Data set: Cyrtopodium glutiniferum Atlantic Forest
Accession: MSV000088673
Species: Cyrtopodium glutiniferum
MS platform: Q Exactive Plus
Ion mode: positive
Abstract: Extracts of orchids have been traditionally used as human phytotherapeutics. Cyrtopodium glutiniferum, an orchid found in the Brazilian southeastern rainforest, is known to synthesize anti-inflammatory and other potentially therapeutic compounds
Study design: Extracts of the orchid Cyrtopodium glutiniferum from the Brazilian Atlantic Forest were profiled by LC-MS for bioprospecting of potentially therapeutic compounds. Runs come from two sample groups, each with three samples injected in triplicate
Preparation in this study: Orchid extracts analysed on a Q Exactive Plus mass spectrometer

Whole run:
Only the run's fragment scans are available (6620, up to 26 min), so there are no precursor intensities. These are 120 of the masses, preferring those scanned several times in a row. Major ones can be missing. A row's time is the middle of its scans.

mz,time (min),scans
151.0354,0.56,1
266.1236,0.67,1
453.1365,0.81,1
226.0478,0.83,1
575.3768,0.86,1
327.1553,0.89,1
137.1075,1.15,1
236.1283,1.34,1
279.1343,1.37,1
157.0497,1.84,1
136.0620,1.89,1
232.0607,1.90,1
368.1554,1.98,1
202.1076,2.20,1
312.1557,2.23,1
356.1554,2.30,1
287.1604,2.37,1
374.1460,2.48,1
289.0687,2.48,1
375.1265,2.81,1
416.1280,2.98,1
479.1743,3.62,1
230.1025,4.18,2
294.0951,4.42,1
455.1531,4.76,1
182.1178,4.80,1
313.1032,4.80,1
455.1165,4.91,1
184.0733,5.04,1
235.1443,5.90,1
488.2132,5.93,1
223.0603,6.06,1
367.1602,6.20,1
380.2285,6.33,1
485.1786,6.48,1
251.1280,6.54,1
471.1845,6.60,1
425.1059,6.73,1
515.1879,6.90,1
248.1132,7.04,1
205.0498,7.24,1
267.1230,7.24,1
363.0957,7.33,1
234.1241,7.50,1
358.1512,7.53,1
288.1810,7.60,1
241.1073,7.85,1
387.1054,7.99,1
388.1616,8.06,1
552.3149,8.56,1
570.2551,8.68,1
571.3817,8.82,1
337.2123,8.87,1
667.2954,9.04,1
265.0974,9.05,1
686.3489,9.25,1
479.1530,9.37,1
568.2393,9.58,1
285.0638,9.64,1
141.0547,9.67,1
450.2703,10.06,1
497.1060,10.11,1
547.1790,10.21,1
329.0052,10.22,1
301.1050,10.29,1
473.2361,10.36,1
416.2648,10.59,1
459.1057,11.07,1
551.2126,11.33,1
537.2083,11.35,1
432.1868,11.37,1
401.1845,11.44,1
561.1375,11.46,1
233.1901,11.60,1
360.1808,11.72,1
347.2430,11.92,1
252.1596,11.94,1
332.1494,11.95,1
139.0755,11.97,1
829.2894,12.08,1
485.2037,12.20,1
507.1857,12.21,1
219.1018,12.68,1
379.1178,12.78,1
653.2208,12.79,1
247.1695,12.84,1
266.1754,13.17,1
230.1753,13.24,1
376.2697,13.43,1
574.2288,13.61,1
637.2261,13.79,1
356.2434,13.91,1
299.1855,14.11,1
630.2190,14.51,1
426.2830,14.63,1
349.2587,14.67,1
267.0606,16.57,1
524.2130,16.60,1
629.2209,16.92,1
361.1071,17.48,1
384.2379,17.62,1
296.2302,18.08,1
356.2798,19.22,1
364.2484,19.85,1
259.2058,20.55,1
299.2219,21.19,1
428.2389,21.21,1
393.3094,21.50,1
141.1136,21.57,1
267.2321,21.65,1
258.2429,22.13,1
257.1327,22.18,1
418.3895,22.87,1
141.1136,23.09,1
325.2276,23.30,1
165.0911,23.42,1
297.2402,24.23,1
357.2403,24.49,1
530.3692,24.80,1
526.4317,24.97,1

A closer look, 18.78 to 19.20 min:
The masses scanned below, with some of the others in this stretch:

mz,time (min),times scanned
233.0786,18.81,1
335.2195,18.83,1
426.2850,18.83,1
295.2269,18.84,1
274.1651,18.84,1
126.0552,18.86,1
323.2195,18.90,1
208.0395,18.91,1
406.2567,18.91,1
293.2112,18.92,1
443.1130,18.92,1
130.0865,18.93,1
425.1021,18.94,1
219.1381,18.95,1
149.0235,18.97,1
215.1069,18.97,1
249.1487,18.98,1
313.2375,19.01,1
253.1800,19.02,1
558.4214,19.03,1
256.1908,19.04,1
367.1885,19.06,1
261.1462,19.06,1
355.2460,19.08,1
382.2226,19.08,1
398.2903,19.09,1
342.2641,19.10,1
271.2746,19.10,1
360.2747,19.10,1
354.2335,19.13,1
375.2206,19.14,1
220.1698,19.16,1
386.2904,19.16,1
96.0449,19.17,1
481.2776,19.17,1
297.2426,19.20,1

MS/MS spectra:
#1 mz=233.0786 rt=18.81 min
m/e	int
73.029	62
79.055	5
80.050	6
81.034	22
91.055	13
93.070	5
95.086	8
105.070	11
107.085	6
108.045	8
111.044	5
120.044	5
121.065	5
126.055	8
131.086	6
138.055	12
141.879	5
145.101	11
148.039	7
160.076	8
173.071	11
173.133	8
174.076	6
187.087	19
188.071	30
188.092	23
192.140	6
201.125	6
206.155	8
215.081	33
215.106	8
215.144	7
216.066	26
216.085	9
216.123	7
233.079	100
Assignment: Best ion formula, uncertain: C11H14NaO4+. The call may need more than this one scan.

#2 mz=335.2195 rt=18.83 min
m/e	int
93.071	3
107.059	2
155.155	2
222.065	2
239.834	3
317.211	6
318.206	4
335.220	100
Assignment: Best ion formula, uncertain: C18H32NaO4+. A better scan would help confirm this.

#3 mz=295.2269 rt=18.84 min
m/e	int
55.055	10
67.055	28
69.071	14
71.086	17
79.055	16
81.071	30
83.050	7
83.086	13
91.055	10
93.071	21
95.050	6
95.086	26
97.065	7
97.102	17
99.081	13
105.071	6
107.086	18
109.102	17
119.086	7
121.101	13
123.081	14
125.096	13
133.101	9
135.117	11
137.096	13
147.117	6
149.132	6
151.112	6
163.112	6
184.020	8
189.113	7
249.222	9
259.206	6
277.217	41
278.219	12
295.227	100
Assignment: Ion formula C18H31O3+; adduct and structure open.
Annotated peaks: 295.227: precursor; 277.217: C18H29O2+; 259.206: C18H27O+; 249.222: C17H29O+; 163.112: C11H15O+; 151.112: C10H15O+; 149.132: C11H17+; 147.117: C11H15+; 137.096: C9H13O+; 135.117: C10H15+; 133.101: C10H13+; 125.096: C8H13O+; 123.081: C8H11O+; 121.101: C9H13+; 119.086: C9H11+; 109.102: C8H13+; 107.086: C8H11+; 105.071: C8H9+; 99.081: C6H11O+; 97.102: C7H13+; 97.065: C6H9O+; 95.086: C7H11+; 95.050: C6H7O+; 93.071: C7H9+; 91.055: C7H7+; 83.086: C6H11+; 83.050: C5H7O+; 81.071: C6H9+; 79.055: C6H7+; 71.086: C5H11+; 69.071: C5H9+; 67.055: C5H7+; 55.055: C4H7+

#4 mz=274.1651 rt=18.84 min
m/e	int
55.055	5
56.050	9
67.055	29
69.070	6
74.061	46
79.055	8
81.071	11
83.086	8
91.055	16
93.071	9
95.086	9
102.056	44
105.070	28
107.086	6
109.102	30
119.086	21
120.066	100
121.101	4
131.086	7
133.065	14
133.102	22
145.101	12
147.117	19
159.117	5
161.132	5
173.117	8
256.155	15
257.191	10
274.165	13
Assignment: Ion C13H24NO5+, likely [M+H]+ of C13H23NO5; structure open.
Annotated peaks: 274.165: precursor; 256.155: C13H22NO4+; 173.117: C9H17O3+; 161.132: C12H17+; 159.117: C12H15+; 147.117: C11H15+; 145.101: C11H13+; 133.102: C10H13+; 133.065: C9H9O+; 131.086: C10H11+; 121.101: C9H13+; 120.066: C4H10NO3+; 119.086: C9H11+; 109.102: C8H13+; 107.086: C8H11+; 105.070: C8H9+; 102.056: C4H8NO2+; 95.086: C7H11+; 93.071: C7H9+; 91.055: C7H7+; 83.086: C6H11+; 81.071: C6H9+; 79.055: C6H7+; 74.061: C3H8NO+; 69.070: C5H9+; 67.055: C5H7+; 56.050: C3H6N+; 55.055: C4H7+

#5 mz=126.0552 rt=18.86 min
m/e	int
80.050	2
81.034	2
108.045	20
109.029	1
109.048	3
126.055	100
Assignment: Ion C6H8NO2+, likely [M+H]+ of C6H7NO2; structure open.
Structure candidates for C6H7NO2 [M+H]+, most likely first: 4-iminocyclohexa-1,5-diene-1,3-diol, N=C1C=CC(O)=CC1O (0.12); 4-Aminocatechol, Nc1ccc(O)c(O)c1 (0.11); 2-aminobenzene-1,3-diol, Nc1c(O)cccc1O (0.07); 3-aminobenzene-1,2-diol, Nc1cccc(O)c1O (0.05); aminohydroquinone, Nc1cc(O)ccc1O (0.04); not listed (0.61)
Annotated peaks: 126.055: precursor; 109.029: C6H5O2+; 108.045: C6H6NO+; 81.034: C5H5O+; 80.050: C5H6N+

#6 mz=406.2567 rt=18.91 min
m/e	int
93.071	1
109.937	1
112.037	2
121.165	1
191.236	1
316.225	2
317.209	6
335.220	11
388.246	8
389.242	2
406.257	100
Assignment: Best ion formula, uncertain: C21H37NNaO5+.
Annotated peaks: 406.257: precursor; 335.220: C18H32NaO4+; 317.209: C18H30NaO3+; 112.037: C3H7NNaO2+; 93.071: C7H9+

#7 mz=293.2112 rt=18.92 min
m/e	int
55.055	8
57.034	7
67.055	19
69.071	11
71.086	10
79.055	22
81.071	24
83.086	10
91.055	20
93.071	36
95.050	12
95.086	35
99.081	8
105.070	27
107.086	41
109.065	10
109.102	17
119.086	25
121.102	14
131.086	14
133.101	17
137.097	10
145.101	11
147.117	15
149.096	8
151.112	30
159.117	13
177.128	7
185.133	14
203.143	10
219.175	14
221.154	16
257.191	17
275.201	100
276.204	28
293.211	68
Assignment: Ion formula C18H29O3+; adduct and structure open. Possibly formed in the source.
Annotated peaks: 293.211: precursor; 275.201: C18H27O2+; 257.191: C18H25O+; 221.154: C14H21O2+; 219.175: C15H23O+; 203.143: C14H19O+; 177.128: C12H17O+; 159.117: C12H15+; 151.112: C10H15O+; 149.096: C10H13O+; 147.117: C11H15+; 145.101: C11H13+; 137.097: C9H13O+; 133.101: C10H13+; 131.086: C10H11+; 121.102: C9H13+; 119.086: C9H11+; 109.102: C8H13+; 109.065: C7H9O+; 107.086: C8H11+; 105.070: C8H9+; 99.081: C6H11O+; 95.086: C7H11+; 95.050: C6H7O+; 93.071: C7H9+; 91.055: C7H7+; 83.086: C6H11+; 81.071: C6H9+; 79.055: C6H7+; 71.086: C5H11+; 69.071: C5H9+; 67.055: C5H7+; 57.034: C3H5O+; 55.055: C4H7+

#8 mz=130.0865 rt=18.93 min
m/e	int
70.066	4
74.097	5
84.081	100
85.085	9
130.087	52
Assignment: Ion C6H12NO2+, likely [M+H]+ of C6H11NO2; structure open.
Annotated peaks: 130.087: precursor; 84.081: C5H10N+; 74.097: C4H12N+; 70.066: C4H8N+

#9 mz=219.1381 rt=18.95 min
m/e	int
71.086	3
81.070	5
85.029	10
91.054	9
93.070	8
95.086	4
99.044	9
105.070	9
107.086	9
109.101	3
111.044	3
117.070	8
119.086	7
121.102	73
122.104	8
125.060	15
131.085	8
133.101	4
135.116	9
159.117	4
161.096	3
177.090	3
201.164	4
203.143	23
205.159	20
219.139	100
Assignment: Ion formula C14H19O2+; adduct and structure open.
Annotated peaks: 219.139: precursor; 161.096: C11H13O+; 159.117: C12H15+; 135.116: C10H15+; 133.101: C10H13+; 131.085: C10H11+; 125.060: C7H9O2+; 121.102: C9H13+; 119.086: C9H11+; 117.070: C9H9+; 111.044: C6H7O2+; 109.101: C8H13+; 107.086: C8H11+; 105.070: C8H9+; 99.044: C5H7O2+; 95.086: C7H11+; 93.070: C7H9+; 91.054: C7H7+; 85.029: C4H5O2+; 81.070: C6H9+; 71.086: C5H11+

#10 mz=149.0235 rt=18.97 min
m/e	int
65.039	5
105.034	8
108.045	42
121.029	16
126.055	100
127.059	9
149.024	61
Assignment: Ion formula C8H5O3+; adduct and structure open. Possibly formed in the source. Much of the strong signal is not assigned to this ion.

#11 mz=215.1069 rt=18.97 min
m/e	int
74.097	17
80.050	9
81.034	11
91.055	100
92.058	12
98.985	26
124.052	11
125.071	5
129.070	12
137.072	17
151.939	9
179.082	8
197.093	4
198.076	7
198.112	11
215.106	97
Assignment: Best ion formula, uncertain: C14H15O2+.
Structure candidates for C14H14O2 [M+H]+, most likely first: 4-Benzyloxybenzyl alcohol, OCc1ccc(OCc2ccccc2)cc1 (0.07); Hydrobenzoin, OC(c1ccccc1)C(O)c1ccccc1 (0.04); not listed (0.89)
Annotated peaks: 215.106: precursor; 129.070: C10H9+; 124.052: C7H8O2+•; 91.055: C7H7+; 81.034: C5H5O+

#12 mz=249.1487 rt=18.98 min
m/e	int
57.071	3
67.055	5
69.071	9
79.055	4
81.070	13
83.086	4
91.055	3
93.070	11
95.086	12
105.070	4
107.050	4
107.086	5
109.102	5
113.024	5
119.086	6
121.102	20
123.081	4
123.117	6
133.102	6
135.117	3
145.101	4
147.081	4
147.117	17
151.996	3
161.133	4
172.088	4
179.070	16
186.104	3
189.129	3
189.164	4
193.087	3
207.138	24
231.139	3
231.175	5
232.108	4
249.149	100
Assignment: Ion formula C15H21O3+; adduct and structure open.
Annotated peaks: 249.149: precursor; 231.139: C15H19O2+; 193.087: C11H13O3+; 189.129: C13H17O+; 186.104: C13H14O+•; 179.070: C10H11O3+; 161.133: C12H17+; 147.117: C11H15+; 147.081: C10H11O+; 145.101: C11H13+; 135.117: C10H15+; 133.102: C10H13+; 123.117: C9H15+; 123.081: C8H11O+; 121.102: C9H13+; 119.086: C9H11+; 113.024: C5H5O3+; 109.102: C8H13+; 107.086: C8H11+; 107.050: C7H7O+; 105.070: C8H9+; 95.086: C7H11+; 93.070: C7H9+; 91.055: C7H7+; 83.086: C6H11+; 81.070: C6H9+; 79.055: C6H7+; 69.071: C5H9+; 67.055: C5H7+; 57.071: C4H9+

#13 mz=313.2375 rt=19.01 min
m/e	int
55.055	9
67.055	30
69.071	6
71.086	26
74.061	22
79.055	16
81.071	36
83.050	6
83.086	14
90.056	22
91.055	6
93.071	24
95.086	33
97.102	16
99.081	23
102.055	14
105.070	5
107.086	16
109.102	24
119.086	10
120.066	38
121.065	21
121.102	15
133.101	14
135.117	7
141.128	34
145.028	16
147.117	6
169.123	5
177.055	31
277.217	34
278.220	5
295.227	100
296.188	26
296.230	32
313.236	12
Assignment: Ion formula C18H33O4+; adduct and structure open.
Annotated peaks: 313.236: precursor; 295.227: C18H31O3+; 277.217: C18H29O2+; 169.123: C10H17O2+; 147.117: C11H15+; 141.128: C9H17O+; 135.117: C10H15+; 133.101: C10H13+; 121.102: C9H13+; 121.065: C8H9O+; 119.086: C9H11+; 109.102: C8H13+; 107.086: C8H11+; 105.070: C8H9+; 99.081: C6H11O+; 97.102: C7H13+; 95.086: C7H11+; 93.071: C7H9+; 91.055: C7H7+; 83.086: C6H11+; 83.050: C5H7O+; 81.071: C6H9+; 79.055: C6H7+; 71.086: C5H11+; 69.071: C5H9+; 67.055: C5H7+; 55.055: C4H7+

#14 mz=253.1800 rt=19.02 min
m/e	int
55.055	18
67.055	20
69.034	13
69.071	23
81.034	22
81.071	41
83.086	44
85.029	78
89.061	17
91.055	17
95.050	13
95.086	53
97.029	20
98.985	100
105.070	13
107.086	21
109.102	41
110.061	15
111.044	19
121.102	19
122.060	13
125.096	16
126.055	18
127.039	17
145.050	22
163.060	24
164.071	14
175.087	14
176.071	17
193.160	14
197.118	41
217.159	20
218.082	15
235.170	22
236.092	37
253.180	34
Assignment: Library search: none. Formula: undetermined. Losses from the precursor: H2O to 235.170, 2 H2O to 217.159, C4H8 to 197.118, C2H4O2 to 193.160. Fragments with one fitting formula: 127.039 C6H7O3+, 125.096 C8H13O+, 121.102 C9H13+, 111.044 C6H7O2+, 109.102 C8H13+, 107.086 C8H11+, 105.070 C8H9+, 97.029 C5H5O2+, 95.086 C7H11+, 95.050 C6H7O+, 91.055 C7H7+, 89.061 C4H9O2+, 85.029 C4H5O2+, 83.086 C6H11+, 81.071 C6H9+, 81.034 C5H5O+, 67.055 C5H7+.

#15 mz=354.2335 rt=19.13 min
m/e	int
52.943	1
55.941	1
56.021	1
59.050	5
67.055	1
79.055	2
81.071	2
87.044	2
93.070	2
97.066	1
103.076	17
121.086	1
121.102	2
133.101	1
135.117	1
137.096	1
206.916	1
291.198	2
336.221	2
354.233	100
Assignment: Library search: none. Formula: undetermined. Fragments with one fitting formula: 121.102 C9H13+, 103.076 C5H11O2+, 97.066 C6H9O+, 93.070 C7H9+, 87.044 C4H7O2+, 81.071 C6H9+, 79.055 C6H7+, 67.055 C5H7+, 59.050 C3H7O+.

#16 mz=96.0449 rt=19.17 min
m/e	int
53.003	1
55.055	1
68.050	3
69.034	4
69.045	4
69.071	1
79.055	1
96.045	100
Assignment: Best ion formula, uncertain: C5H6NO+.
Annotated peaks: 96.045: precursor; 69.034: C4H5O+; 68.050: C4H6N+; 53.003: C3HO+

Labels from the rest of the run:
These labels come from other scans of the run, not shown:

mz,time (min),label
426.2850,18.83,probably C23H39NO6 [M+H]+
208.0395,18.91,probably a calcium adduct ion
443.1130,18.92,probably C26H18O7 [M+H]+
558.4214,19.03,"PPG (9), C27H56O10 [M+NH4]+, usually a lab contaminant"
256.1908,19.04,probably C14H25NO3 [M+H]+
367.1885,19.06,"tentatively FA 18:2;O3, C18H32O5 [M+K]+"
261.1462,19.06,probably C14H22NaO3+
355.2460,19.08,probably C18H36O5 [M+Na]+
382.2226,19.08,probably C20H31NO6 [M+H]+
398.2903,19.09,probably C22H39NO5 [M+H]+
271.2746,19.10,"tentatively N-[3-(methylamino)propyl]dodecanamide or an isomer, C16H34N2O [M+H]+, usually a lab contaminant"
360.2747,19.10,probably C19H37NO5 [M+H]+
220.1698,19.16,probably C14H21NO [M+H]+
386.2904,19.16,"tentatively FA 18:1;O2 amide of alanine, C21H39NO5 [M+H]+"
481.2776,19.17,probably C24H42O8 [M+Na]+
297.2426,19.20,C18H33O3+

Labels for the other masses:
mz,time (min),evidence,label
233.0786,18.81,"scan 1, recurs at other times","tentatively C11H14NaO4+ (perhaps background, or a peak's tail)"
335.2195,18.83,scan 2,tentatively C18H32NaO4+
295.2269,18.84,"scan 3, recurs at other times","C18H31O3+ (perhaps background, or a peak's tail)"
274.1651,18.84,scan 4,probably C13H23NO5 [M+H]+
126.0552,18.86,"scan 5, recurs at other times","probably C6H7NO2 [M+H]+ (perhaps background, or a peak's tail)"
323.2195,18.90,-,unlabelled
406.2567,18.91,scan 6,tentatively C21H37NNaO5+
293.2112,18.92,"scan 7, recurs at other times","C18H29O3+ (perhaps background, or a peak's tail)"
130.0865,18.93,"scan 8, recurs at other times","probably C6H11NO2 [M+H]+ (perhaps background, or a peak's tail)"
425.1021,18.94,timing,probably [M+H-H2O]+ of the molecule that gives 443.1130 (C26H18O7)
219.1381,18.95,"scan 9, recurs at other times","C14H19O2+ (perhaps background, or a peak's tail)"
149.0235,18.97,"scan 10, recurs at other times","probably C8H5O3+ (the spectrum may be mixed) (perhaps background, or a peak's tail)"
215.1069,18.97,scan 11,tentatively C14H15O2+
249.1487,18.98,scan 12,C15H21O3+
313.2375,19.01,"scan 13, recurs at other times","C18H33O4+ (perhaps background, or a peak's tail)"
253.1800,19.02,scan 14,unlabelled
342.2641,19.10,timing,probably [M+H-H2O]+ of the molecule that gives 360.2747 (C19H37NO5)
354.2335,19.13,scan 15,unlabelled
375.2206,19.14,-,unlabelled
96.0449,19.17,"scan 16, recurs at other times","tentatively C5H6NO+ (perhaps background, or a peak's tail)"

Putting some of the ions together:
- At 18.92 min, 2 masses probably come from one molecule, C26H18O7: 443.1130 [M+H]+ and 425.1021 [M+H-H2O]+.
- At 19.10 min, 2 masses probably come from one molecule, C19H37NO5: 360.2747 [M+H]+ and 342.2641 [M+H-H2O]+.